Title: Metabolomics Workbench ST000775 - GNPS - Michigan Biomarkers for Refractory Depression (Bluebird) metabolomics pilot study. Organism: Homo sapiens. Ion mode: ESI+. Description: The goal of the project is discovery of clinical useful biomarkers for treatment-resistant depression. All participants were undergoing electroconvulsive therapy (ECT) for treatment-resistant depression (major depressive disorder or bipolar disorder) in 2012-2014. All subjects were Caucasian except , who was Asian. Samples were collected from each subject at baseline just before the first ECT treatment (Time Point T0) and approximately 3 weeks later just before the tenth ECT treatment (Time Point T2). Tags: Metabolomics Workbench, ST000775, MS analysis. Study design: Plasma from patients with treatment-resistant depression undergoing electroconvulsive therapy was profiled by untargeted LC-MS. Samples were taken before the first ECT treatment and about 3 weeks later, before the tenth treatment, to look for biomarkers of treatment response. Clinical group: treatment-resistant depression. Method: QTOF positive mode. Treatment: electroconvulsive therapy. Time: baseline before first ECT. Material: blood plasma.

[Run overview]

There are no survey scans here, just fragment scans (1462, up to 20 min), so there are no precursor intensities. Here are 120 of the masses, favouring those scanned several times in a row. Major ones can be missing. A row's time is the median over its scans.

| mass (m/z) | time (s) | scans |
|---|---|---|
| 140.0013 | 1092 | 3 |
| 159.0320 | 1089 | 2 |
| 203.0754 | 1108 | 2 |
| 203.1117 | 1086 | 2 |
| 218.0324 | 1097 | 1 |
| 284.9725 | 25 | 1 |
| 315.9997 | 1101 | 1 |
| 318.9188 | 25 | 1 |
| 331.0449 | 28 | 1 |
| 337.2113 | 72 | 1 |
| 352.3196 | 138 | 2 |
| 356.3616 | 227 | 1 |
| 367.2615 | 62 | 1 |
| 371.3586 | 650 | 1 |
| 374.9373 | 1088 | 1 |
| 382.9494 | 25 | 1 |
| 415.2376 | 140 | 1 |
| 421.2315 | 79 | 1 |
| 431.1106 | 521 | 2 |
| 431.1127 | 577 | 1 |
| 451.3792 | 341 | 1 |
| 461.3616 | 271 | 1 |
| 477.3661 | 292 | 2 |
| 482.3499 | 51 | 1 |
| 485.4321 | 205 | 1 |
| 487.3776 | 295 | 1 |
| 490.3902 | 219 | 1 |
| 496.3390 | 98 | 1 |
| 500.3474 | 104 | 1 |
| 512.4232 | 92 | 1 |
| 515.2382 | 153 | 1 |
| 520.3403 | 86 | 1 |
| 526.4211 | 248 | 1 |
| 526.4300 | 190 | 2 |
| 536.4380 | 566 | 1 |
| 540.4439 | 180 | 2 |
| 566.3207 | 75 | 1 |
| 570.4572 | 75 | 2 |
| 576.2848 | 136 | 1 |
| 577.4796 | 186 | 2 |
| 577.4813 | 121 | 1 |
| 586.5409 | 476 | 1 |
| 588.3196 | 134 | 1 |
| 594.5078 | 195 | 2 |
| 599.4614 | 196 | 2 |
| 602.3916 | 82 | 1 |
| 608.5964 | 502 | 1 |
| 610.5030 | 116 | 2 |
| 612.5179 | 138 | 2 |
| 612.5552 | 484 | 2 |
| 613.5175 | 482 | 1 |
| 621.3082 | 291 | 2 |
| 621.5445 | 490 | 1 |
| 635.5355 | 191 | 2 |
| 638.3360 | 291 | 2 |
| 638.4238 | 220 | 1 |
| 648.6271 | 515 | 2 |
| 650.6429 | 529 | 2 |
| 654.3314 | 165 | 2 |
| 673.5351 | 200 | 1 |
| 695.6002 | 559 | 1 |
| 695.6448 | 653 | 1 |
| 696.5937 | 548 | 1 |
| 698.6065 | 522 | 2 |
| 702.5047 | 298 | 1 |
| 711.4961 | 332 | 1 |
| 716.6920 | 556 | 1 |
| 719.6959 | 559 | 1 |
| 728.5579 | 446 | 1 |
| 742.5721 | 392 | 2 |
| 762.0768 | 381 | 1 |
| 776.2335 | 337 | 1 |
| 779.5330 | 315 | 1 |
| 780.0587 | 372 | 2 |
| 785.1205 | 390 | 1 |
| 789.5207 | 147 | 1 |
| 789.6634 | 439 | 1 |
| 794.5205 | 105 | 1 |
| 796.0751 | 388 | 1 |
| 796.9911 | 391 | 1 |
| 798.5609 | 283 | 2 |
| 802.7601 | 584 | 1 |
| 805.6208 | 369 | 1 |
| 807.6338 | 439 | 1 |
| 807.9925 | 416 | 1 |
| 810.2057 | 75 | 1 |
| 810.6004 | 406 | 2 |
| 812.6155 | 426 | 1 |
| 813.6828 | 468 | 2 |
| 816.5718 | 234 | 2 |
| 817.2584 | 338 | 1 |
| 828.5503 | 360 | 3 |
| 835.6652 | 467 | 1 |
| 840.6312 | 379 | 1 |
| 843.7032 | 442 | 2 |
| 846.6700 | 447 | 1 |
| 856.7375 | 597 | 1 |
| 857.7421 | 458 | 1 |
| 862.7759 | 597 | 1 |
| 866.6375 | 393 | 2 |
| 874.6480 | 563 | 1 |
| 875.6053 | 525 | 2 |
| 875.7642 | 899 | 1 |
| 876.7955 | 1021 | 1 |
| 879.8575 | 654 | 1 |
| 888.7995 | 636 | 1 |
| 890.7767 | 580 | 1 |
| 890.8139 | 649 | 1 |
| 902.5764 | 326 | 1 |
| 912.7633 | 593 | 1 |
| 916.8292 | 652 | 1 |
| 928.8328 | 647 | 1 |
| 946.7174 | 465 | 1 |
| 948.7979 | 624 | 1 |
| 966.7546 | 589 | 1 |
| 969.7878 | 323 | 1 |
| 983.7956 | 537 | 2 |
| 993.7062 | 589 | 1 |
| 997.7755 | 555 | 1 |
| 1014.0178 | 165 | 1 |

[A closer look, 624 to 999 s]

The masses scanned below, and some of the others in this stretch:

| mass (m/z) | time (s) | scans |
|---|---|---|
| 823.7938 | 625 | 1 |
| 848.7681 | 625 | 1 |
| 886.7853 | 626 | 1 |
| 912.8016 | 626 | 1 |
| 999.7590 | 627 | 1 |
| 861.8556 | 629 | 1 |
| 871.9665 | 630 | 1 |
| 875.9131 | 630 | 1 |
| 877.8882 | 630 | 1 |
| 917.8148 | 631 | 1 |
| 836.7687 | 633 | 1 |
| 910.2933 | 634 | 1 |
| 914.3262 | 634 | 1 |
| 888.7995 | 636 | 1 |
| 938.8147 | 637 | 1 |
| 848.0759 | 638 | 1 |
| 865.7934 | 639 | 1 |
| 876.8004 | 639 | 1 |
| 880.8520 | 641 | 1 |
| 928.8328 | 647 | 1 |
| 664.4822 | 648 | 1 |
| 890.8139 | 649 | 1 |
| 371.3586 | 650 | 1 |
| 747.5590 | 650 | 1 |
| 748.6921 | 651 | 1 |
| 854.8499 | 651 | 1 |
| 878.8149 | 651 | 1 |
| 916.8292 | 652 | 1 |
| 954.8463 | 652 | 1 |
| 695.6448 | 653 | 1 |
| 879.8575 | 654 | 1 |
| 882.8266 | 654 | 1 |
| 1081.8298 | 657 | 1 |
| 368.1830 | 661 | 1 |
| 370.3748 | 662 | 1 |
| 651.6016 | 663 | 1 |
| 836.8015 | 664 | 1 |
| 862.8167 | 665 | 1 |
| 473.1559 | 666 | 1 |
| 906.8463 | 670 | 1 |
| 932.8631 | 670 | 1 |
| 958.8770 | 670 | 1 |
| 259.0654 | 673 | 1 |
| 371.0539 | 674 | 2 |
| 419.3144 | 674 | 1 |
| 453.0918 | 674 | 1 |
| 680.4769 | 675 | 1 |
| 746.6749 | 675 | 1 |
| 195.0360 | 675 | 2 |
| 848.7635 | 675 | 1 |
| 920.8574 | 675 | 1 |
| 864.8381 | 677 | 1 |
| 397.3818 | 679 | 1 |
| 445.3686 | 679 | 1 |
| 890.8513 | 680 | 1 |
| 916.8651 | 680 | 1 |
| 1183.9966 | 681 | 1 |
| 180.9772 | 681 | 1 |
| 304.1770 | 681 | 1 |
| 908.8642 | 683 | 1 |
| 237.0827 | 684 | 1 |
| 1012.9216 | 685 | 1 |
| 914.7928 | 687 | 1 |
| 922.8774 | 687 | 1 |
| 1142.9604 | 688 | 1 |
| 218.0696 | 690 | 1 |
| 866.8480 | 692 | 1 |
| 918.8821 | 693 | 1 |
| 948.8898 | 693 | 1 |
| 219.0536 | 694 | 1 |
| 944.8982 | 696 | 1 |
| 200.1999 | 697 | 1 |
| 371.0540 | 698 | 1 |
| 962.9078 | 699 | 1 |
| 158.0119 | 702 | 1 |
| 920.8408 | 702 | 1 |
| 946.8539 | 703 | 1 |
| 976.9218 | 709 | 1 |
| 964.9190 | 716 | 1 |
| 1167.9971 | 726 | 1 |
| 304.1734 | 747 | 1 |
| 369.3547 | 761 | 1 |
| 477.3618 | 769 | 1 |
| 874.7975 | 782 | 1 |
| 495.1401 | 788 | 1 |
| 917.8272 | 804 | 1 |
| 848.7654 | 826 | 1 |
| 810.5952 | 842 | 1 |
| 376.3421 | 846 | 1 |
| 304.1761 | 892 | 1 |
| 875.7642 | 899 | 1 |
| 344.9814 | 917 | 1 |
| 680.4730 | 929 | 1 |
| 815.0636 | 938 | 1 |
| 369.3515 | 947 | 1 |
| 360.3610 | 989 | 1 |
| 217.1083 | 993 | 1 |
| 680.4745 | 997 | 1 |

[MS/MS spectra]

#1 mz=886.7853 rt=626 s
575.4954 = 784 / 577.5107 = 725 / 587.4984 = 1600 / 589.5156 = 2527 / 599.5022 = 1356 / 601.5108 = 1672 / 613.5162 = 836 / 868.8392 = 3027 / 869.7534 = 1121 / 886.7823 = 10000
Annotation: Ion formula C56H104NO6+; adduct and structure open.

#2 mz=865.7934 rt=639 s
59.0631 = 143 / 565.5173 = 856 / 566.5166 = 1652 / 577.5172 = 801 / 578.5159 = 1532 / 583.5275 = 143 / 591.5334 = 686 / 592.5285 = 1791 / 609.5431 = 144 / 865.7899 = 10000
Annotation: Formula: undetermined. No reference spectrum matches. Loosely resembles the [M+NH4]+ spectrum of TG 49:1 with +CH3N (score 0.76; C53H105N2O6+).

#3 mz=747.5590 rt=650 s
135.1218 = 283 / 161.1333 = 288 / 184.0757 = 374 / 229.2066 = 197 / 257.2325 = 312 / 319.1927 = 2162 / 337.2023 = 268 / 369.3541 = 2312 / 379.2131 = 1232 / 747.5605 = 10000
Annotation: By mass alone: 161.1333 C12H17+. Formula: undetermined. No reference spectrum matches.

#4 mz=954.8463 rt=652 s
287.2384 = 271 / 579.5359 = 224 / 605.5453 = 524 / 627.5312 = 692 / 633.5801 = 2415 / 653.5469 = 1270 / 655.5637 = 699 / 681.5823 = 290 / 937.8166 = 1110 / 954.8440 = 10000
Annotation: Ion formula C61H112NO6+; adduct and structure open. (p = 1.00). Class: Glycerolipids.
Peaks:
  m/z 954.8440 C61H112NO6+ precursor
  m/z 681.5823 C45H77O4+
  m/z 655.5637 C43H75O4+
  m/z 653.5469 C43H73O4+
  m/z 633.5801 C41H77O4+
  m/z 579.5359 C37H71O4+
  m/z 287.2384 C20H31O+

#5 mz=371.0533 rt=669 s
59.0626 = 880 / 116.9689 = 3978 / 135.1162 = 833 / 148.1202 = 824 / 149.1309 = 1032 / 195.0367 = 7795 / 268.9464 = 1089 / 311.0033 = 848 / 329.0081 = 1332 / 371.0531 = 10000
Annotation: Reads as metal adduct ion. A better scan would help confirm this. (p = 0.73)

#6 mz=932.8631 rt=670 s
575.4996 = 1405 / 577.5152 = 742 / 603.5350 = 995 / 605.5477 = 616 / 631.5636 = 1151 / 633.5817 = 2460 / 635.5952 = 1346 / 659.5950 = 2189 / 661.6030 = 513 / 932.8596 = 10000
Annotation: Ion formula C59H114NO6+; adduct and structure open. (p = 1.00). Class: Glycerolipids.
Peaks:
  m/z 932.8596 C59H114NO6+ precursor
  m/z 661.6030 C42H79NO4+•
  m/z 659.5950 C43H79O4+
  m/z 635.5952 C41H79O4+
  m/z 633.5817 C41H77O4+
  m/z 631.5636 C41H75O4+
  m/z 605.5477 C39H73O4+
  m/z 603.5350 C39H71O4+

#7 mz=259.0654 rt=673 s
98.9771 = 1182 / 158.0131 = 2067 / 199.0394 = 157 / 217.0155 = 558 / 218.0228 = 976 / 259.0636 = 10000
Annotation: Likely iron adduct ion: FeC13H17NO+. (p = 0.67)

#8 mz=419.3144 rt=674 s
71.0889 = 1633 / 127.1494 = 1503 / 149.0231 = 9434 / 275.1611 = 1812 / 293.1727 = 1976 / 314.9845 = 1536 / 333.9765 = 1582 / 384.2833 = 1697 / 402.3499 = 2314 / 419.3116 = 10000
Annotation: By mass alone: 127.1494 C9H19+. Formula: undetermined. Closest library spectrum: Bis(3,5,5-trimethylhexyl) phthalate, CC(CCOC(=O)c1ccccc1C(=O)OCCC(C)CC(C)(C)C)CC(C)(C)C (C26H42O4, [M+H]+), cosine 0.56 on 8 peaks; too weak to name it.

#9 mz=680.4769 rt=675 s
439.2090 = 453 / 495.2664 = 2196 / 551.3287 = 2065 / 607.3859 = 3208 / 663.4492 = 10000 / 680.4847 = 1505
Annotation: Tentative formulas, best first: C35H72NO7P2+, score 0.39. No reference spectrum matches.

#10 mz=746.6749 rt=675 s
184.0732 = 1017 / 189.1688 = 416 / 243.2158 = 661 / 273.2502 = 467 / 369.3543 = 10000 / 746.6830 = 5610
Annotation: Level 3: CE 24:4 | C51H84O2 | [M+NH4]+.
Peaks:
  m/z 746.6830 C51H88NO2+ precursor
  m/z 369.3543 C27H45+

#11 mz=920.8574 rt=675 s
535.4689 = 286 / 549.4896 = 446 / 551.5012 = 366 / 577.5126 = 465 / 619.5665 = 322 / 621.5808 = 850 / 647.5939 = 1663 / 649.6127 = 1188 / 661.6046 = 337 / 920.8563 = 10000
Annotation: Formula only (level 4): ion C58H114NO6+; adduct uncertain.
Peaks:
  m/z 920.8563 C58H114NO6+ precursor
  m/z 661.6046 C42H79NO4+•
  m/z 649.6127 C42H81O4+
  m/z 647.5939 C42H79O4+
  m/z 621.5808 C40H77O4+
  m/z 619.5665 C40H75O4+
  m/z 551.5012 C35H67O4+
  m/z 549.4896 C35H65O4+

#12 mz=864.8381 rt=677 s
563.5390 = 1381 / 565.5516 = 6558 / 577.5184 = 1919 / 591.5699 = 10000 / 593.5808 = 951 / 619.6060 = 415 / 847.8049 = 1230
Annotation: Tentative composition C55H110NO5+.
Peaks:
  m/z 619.6060 C41H79O3+
  m/z 591.5699 C39H75O3+
  m/z 563.5390 C37H71O3+

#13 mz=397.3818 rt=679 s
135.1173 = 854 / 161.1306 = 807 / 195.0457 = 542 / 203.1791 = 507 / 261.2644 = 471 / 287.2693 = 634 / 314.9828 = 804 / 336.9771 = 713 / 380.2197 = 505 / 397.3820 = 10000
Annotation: Tentative composition C29H49+.

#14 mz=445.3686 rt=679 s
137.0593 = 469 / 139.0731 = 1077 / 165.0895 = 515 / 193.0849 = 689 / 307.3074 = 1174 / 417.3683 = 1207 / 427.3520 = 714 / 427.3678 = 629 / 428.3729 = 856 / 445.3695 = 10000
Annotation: Tentative composition C29H49O3+. A better scan would help confirm this.

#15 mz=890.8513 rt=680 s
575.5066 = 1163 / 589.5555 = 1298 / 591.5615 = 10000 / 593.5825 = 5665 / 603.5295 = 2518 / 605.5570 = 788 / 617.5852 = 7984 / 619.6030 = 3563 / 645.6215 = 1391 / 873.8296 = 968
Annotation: Ion formula C57H112NO5+; adduct and structure open. (p = 0.99). Class: Glycerolipids.
Peaks:
  m/z 873.8296 C57H109O5+ (loss of NH3)
  m/z 645.6215 C43H81O3+
  m/z 619.6030 C41H79O3+
  m/z 617.5852 C41H77O3+
  m/z 589.5555 C39H73O3+

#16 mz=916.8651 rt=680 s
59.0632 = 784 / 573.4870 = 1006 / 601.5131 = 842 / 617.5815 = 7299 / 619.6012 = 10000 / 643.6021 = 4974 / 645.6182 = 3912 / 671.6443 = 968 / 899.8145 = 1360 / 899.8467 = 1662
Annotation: Tentative composition C59H114NO5+.
Peaks:
  m/z 899.8467 C59H111O5+ (loss of NH3)
  m/z 645.6182 C43H81O3+
  m/z 643.6021 C43H79O3+
  m/z 619.6012 C41H79O3+

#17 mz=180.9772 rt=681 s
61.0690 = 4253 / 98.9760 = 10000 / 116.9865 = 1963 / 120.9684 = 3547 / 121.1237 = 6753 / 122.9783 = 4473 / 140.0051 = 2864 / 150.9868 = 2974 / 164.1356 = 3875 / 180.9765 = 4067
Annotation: Reads as inorganic or metal-containing ion. A better scan would help confirm this. (p = 0.72)

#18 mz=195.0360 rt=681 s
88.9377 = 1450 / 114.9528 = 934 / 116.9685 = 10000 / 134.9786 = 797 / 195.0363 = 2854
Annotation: Reads as inorganic or metal-containing ion. (p = 0.80)

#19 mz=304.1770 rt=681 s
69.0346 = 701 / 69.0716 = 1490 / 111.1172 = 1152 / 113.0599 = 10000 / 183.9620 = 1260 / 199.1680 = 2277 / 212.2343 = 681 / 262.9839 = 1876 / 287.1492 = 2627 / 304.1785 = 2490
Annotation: [M+NH4]+ of C14H22O6; best candidate, uncertain: C=C(C)C(=O)OCCOCCOCCOC(=O)C(=C)C. A better scan would help confirm this. (p = 0.51).
Chance of each structure for C14H22O6 [M+NH4]+:
  C=C(C)C(=O)OCCOCCOCCOC(=O)C(=C)C 51%
  not listed 49%
Peaks:
  m/z 304.1785 C14H26NO6+ precursor
  m/z 287.1492 C14H23O6+ (loss of NH3)
  m/z 113.0599 C6H9O2+
  m/z 111.1172 C8H15+
  m/z 69.0346 C4H5O+

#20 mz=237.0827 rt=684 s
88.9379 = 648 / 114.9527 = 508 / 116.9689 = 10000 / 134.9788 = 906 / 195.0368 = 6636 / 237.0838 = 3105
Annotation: Reads as inorganic or metal-containing ion. (p = 0.93)

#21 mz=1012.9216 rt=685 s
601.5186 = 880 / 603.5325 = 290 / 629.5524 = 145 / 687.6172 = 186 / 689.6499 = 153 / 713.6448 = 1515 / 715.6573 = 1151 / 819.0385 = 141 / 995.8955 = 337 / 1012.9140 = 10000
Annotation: triacylglycerol; TG 62:4; C65H118O6; [M+NH4]+.
Peaks:
  m/z 995.8955 C65H119O6+ (loss of NH3)
  m/z 715.6573 C47H87O4+
  m/z 713.6448 C47H85O4+
  m/z 689.6499 C45H85O4+
  m/z 687.6172 C44H81NO4+•
  m/z 629.5524 C41H73O4+
  m/z 603.5325 C39H71O4+
  m/z 601.5186 C39H69O4+

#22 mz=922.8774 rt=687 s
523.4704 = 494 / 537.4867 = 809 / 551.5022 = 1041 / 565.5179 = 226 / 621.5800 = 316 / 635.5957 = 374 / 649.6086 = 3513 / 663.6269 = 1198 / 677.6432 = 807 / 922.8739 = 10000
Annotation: triacylglycerol; TG 55:0; C58H112O6; [M+NH4]+.
Peaks:
  m/z 922.8739 C58H116NO6+ precursor
  m/z 677.6432 C44H85O4+
  m/z 663.6269 C43H83O4+
  m/z 635.5957 C41H79O4+
  m/z 621.5800 C40H77O4+
  m/z 565.5179 C36H69O4+
  m/z 551.5022 C35H67O4+
  m/z 537.4867 C34H65O4+
  m/z 523.4704 C33H63O4+

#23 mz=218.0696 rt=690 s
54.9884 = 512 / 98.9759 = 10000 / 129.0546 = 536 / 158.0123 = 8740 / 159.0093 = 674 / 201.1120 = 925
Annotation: Likely calcium adduct ion: CaC7H16NO4+. (p = 0.62)

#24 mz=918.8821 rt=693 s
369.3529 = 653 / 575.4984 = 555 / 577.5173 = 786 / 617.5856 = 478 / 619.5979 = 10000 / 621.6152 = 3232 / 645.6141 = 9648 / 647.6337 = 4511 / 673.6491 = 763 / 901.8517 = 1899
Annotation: Tentative composition C59H116NO5+. A better scan would help confirm this.

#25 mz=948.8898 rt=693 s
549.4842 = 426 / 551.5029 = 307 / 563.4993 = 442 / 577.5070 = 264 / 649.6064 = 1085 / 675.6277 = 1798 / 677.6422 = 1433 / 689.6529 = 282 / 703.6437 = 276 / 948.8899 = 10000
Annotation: Level 3: TG 57:1 | C60H114O6 | [M+NH4]+.
Peaks:
  m/z 948.8899 C60H118NO6+ precursor
  m/z 703.6437 C45H85NO4+•
  m/z 677.6422 C44H85O4+
  m/z 675.6277 C44H83O4+
  m/z 577.5070 C36H67NO4+•
  m/z 551.5029 C35H67O4+

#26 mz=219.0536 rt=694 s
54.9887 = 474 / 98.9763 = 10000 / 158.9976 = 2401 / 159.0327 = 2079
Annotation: Reads as metal adduct ion. (p = 0.60)

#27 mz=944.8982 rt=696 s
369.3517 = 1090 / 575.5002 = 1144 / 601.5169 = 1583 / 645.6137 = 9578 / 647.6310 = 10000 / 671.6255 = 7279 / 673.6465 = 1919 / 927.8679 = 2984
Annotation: Tentative composition C61H118NO5+. (p = 0.89).
Peaks:
  m/z 673.6465 C45H85O3+
  m/z 671.6255 C44H81NO3+•
  m/z 647.6310 C43H83O3+
  m/z 369.3517 C27H45+

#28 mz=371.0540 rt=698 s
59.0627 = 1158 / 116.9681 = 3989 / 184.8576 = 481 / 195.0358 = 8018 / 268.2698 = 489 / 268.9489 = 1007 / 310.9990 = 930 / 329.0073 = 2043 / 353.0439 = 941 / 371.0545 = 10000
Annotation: Reads as metal adduct ion. (p = 0.78)

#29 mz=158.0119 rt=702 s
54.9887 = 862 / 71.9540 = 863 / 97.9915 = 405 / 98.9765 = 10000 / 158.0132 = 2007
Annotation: Reads as inorganic or metal-containing ion. (p = 0.80)

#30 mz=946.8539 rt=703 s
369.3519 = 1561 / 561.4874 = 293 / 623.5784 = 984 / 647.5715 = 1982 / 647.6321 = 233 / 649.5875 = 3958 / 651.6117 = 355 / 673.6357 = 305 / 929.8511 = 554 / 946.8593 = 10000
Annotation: Tentative composition C63H112NO4+.

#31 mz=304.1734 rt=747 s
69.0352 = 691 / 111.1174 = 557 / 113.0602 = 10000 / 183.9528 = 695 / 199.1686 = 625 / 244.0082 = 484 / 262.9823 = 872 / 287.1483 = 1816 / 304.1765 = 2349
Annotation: Losses from the precursor: NH3 to 287.1483. Tentative formulas, best first: C14H26NO6+, score 0.76. Assuming C14H26NO6+: peaks explained: 287.1483 C14H23O6+, 199.1686 C12H23O2+, 113.0602 C6H9O2+, 111.1174 C8H15+. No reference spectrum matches.

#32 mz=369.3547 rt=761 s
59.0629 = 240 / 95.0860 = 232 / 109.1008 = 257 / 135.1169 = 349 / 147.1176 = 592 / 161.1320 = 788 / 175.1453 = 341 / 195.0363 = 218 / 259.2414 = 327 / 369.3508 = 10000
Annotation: By mass alone: 161.1320 C12H17+, 147.1176 C11H15+, 135.1169 C10H15+, 109.1008 C8H13+, 95.0860 C7H11+. Formula: undetermined. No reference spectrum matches.

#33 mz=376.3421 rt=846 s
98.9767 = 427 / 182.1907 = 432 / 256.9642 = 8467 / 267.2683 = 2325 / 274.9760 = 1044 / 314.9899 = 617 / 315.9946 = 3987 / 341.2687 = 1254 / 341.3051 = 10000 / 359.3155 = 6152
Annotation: Tentatively the lipid MG 18:0 (C21H42O4, [M+NH4]+). (p = 0.63).
Peaks:
  m/z 359.3155 C21H43O4+ (loss of NH3)
  m/z 341.3051 C21H41O3+ (loss of H2O + NH3)
  m/z 267.2683 C18H35O+
  m/z 182.1907 C12H24N+

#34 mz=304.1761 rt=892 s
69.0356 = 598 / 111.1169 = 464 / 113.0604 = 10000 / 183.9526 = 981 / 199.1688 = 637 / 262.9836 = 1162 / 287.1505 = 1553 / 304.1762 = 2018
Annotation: Tentative composition C14H26NO6+. The call may need more than this one scan. (p = 0.71).
Peaks:
  m/z 304.1762 C14H26NO6+ precursor
  m/z 287.1505 C14H23O6+ (loss of NH3)
  m/z 199.1688 C12H23O2+
  m/z 113.0604 C6H9O2+
  m/z 111.1169 C8H15+

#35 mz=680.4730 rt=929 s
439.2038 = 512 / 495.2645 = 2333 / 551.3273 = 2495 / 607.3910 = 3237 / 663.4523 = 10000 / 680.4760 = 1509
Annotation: [M+NH4]+ of C42H63O4P; probably Tris(2,4-di-tert-butylphenyl)phosphate, CC(C)(C)c1ccc(OP(=O)(Oc2ccc(C(C)(C)C)cc2C(C)(C)C)Oc2ccc(C(C)(C)C)cc2C(C)(C)C)c(C(C)(C)C)c1 or a near isomer. (p = 0.78). Class: Organic phosphoric acids and derivatives.
Chance of each structure for C42H63O4P [M+NH4]+:
  Tris(2,4-di-tert-butylphenyl)phosphate, CC(C)(C)c1ccc(OP(=O)(Oc2ccc(C(C)(C)C)cc2C(C)(C)C)Oc2ccc(C(C)(C)C)cc2C(C)(C)C)c(C(C)(C)C)c1 36%
  tris(3,5-ditert-butylphenyl) phosphate, CC(C)(C)c1cc(OP(=O)(Oc2cc(C(C)(C)C)cc(C(C)(C)C)c2)Oc2cc(C(C)(C)C)cc(C(C)(C)C)c2)cc(C(C)(C)C)c1 4%
  not listed 60%
Peaks:
  m/z 680.4760 C42H67NO4P+ precursor
  m/z 663.4523 C42H64O4P+ (loss of NH3)
  m/z 607.3910 C38H56O4P+ (loss of C4H11N)
  m/z 551.3273 C34H48O4P+
  m/z 495.2645 C30H40O4P+
  m/z 439.2038 C26H32O4P+

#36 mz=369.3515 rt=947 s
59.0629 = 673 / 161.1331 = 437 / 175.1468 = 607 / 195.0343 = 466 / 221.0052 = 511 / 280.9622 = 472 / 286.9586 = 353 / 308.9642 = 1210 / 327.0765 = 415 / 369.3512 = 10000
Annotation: By mass alone: 161.1331 C12H17+. Formula: undetermined. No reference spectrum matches.

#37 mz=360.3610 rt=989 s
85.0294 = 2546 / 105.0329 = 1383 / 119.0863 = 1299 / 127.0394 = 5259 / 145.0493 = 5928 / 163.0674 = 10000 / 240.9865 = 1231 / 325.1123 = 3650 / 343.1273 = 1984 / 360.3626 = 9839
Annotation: By mass alone: 119.0863 C9H11+, 85.0294 C4H5O2+. Formula: undetermined. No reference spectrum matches.

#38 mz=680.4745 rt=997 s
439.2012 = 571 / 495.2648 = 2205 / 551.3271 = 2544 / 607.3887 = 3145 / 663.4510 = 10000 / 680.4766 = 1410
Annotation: [M+NH4]+ of C42H63O4P; probably Tris(2,4-di-tert-butylphenyl)phosphate, CC(C)(C)c1ccc(OP(=O)(Oc2ccc(C(C)(C)C)cc2C(C)(C)C)Oc2ccc(C(C)(C)C)cc2C(C)(C)C)c(C(C)(C)C)c1 or a near isomer. (p = 0.78). Class: Organic phosphoric acids and derivatives.
Chance of each structure for C42H63O4P [M+NH4]+:
  Tris(2,4-di-tert-butylphenyl)phosphate, CC(C)(C)c1ccc(OP(=O)(Oc2ccc(C(C)(C)C)cc2C(C)(C)C)Oc2ccc(C(C)(C)C)cc2C(C)(C)C)c(C(C)(C)C)c1 36%
  tris(3,5-ditert-butylphenyl) phosphate, CC(C)(C)c1cc(OP(=O)(Oc2cc(C(C)(C)C)cc(C(C)(C)C)c2)Oc2cc(C(C)(C)C)cc(C(C)(C)C)c2)cc(C(C)(C)C)c1 4%
  not listed 60%
Peaks:
  m/z 680.4766 C42H67NO4P+ precursor
  m/z 663.4510 C42H64O4P+ (loss of NH3)
  m/z 607.3887 C38H56O4P+ (loss of C4H11N)
  m/z 551.3271 C34H48O4P+
  m/z 495.2648 C30H40O4P+
  m/z 439.2012 C26H32O4P+

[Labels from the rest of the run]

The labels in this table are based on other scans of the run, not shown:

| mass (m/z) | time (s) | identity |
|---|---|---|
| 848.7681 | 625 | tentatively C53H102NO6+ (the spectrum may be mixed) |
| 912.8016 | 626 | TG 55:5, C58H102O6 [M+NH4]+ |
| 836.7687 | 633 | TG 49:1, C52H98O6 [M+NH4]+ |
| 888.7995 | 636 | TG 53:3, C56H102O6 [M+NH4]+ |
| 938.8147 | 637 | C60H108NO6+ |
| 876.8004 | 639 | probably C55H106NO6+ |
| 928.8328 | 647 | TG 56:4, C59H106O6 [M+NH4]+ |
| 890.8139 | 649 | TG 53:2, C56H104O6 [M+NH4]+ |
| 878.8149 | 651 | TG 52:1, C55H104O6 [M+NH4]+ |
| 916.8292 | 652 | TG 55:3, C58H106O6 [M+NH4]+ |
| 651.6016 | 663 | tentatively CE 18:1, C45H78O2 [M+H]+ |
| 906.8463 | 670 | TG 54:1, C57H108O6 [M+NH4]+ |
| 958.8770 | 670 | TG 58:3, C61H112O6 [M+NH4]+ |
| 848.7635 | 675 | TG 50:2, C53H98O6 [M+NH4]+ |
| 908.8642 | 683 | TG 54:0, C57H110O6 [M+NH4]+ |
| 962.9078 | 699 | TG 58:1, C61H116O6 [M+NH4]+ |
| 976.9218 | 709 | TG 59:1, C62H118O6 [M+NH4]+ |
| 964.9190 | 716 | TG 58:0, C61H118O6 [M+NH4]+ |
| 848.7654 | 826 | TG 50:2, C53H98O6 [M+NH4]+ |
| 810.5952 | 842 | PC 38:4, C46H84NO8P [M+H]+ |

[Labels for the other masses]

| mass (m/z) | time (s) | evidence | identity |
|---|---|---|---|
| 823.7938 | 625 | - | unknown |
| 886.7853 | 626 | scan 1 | probably C56H104NO6+ |
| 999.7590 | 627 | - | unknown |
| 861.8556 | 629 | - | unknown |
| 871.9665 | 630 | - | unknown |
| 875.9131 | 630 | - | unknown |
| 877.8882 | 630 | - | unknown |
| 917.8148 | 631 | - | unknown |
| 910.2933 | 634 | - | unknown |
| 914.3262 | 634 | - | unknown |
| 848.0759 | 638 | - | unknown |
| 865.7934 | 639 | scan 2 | unknown |
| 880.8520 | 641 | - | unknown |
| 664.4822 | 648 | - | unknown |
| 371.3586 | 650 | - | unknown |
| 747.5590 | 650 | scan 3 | unknown |
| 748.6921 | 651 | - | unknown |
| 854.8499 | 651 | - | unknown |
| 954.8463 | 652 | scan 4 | C61H112NO6+ |
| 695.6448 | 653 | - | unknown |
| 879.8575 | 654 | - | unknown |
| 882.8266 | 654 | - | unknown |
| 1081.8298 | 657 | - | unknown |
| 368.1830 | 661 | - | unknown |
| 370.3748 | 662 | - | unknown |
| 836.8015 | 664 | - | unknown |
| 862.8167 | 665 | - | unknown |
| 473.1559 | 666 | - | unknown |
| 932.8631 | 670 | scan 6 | C59H114NO6+ |
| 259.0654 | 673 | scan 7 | probably an iron adduct ion |
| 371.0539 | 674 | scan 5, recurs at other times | probably a metal adduct ion (perhaps background, or a peak's tail) |
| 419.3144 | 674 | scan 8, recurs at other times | unknown (perhaps background, or a peak's tail) |
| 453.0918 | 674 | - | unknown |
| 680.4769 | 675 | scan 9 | unknown |
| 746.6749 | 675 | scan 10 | CE 24:4, C51H84O2 [M+NH4]+ |
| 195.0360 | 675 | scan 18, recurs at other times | probably an inorganic or metal-containing ion (perhaps background, or a peak's tail) |
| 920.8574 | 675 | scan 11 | C58H114NO6+ |
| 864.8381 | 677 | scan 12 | tentatively C55H110NO5+ |
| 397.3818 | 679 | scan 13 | tentatively C29H49+ |
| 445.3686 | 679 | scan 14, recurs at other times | tentatively C29H49O3+ (perhaps background, or a peak's tail) |
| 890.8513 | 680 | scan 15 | C57H112NO5+ |
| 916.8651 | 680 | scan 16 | tentatively C59H114NO5+ |
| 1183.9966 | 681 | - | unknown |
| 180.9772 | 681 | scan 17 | probably an inorganic or metal-containing ion |
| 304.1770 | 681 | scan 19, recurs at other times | tentatively C=C(C)C(=O)OCCOCCOCCOC(=O)C(=C)C, C14H22O6 [M+NH4]+, usually a lab contaminant (perhaps background, or a peak's tail) |
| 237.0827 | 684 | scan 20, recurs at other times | probably an inorganic or metal-containing ion (perhaps background, or a peak's tail) |
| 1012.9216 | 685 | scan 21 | TG 62:4, C65H118O6 [M+NH4]+ |
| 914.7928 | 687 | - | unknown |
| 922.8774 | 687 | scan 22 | TG 55:0, C58H112O6 [M+NH4]+ |
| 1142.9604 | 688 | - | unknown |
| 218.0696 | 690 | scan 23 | probably a calcium adduct ion |
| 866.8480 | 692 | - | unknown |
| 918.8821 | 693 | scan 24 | tentatively C59H116NO5+ |
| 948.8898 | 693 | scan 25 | TG 57:1, C60H114O6 [M+NH4]+ |
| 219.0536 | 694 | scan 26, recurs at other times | probably a metal adduct ion (perhaps background, or a peak's tail) |
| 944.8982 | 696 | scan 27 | tentatively C61H118NO5+ |
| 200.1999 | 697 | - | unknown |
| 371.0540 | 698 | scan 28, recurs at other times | probably a metal adduct ion (perhaps background, or a peak's tail) |
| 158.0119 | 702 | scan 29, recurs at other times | probably an inorganic or metal-containing ion (perhaps background, or a peak's tail) |
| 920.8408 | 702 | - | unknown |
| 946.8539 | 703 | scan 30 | tentatively C63H112NO4+ |
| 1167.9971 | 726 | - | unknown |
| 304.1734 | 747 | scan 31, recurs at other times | unknown (perhaps background, or a peak's tail) |
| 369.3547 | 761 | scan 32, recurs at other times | unknown (perhaps background, or a peak's tail) |
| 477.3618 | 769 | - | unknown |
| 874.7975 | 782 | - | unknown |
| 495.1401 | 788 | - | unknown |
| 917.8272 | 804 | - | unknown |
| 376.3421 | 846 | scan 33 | tentatively MG 18:0, C21H42O4 [M+NH4]+ |
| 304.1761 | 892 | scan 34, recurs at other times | tentatively C14H26NO6+ (perhaps background, or a peak's tail) |
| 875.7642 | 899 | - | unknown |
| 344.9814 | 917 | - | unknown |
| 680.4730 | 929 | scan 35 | likely Tris(2,4-di-tert-butylphenyl)phosphate or an isomer, C42H63O4P [M+NH4]+, usually a lab contaminant |
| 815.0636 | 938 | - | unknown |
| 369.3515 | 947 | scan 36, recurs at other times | unknown (perhaps background, or a peak's tail) |
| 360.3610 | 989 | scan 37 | unknown |
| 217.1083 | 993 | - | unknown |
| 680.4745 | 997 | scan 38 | likely Tris(2,4-di-tert-butylphenyl)phosphate or an isomer, C42H63O4P [M+NH4]+, usually a lab contaminant |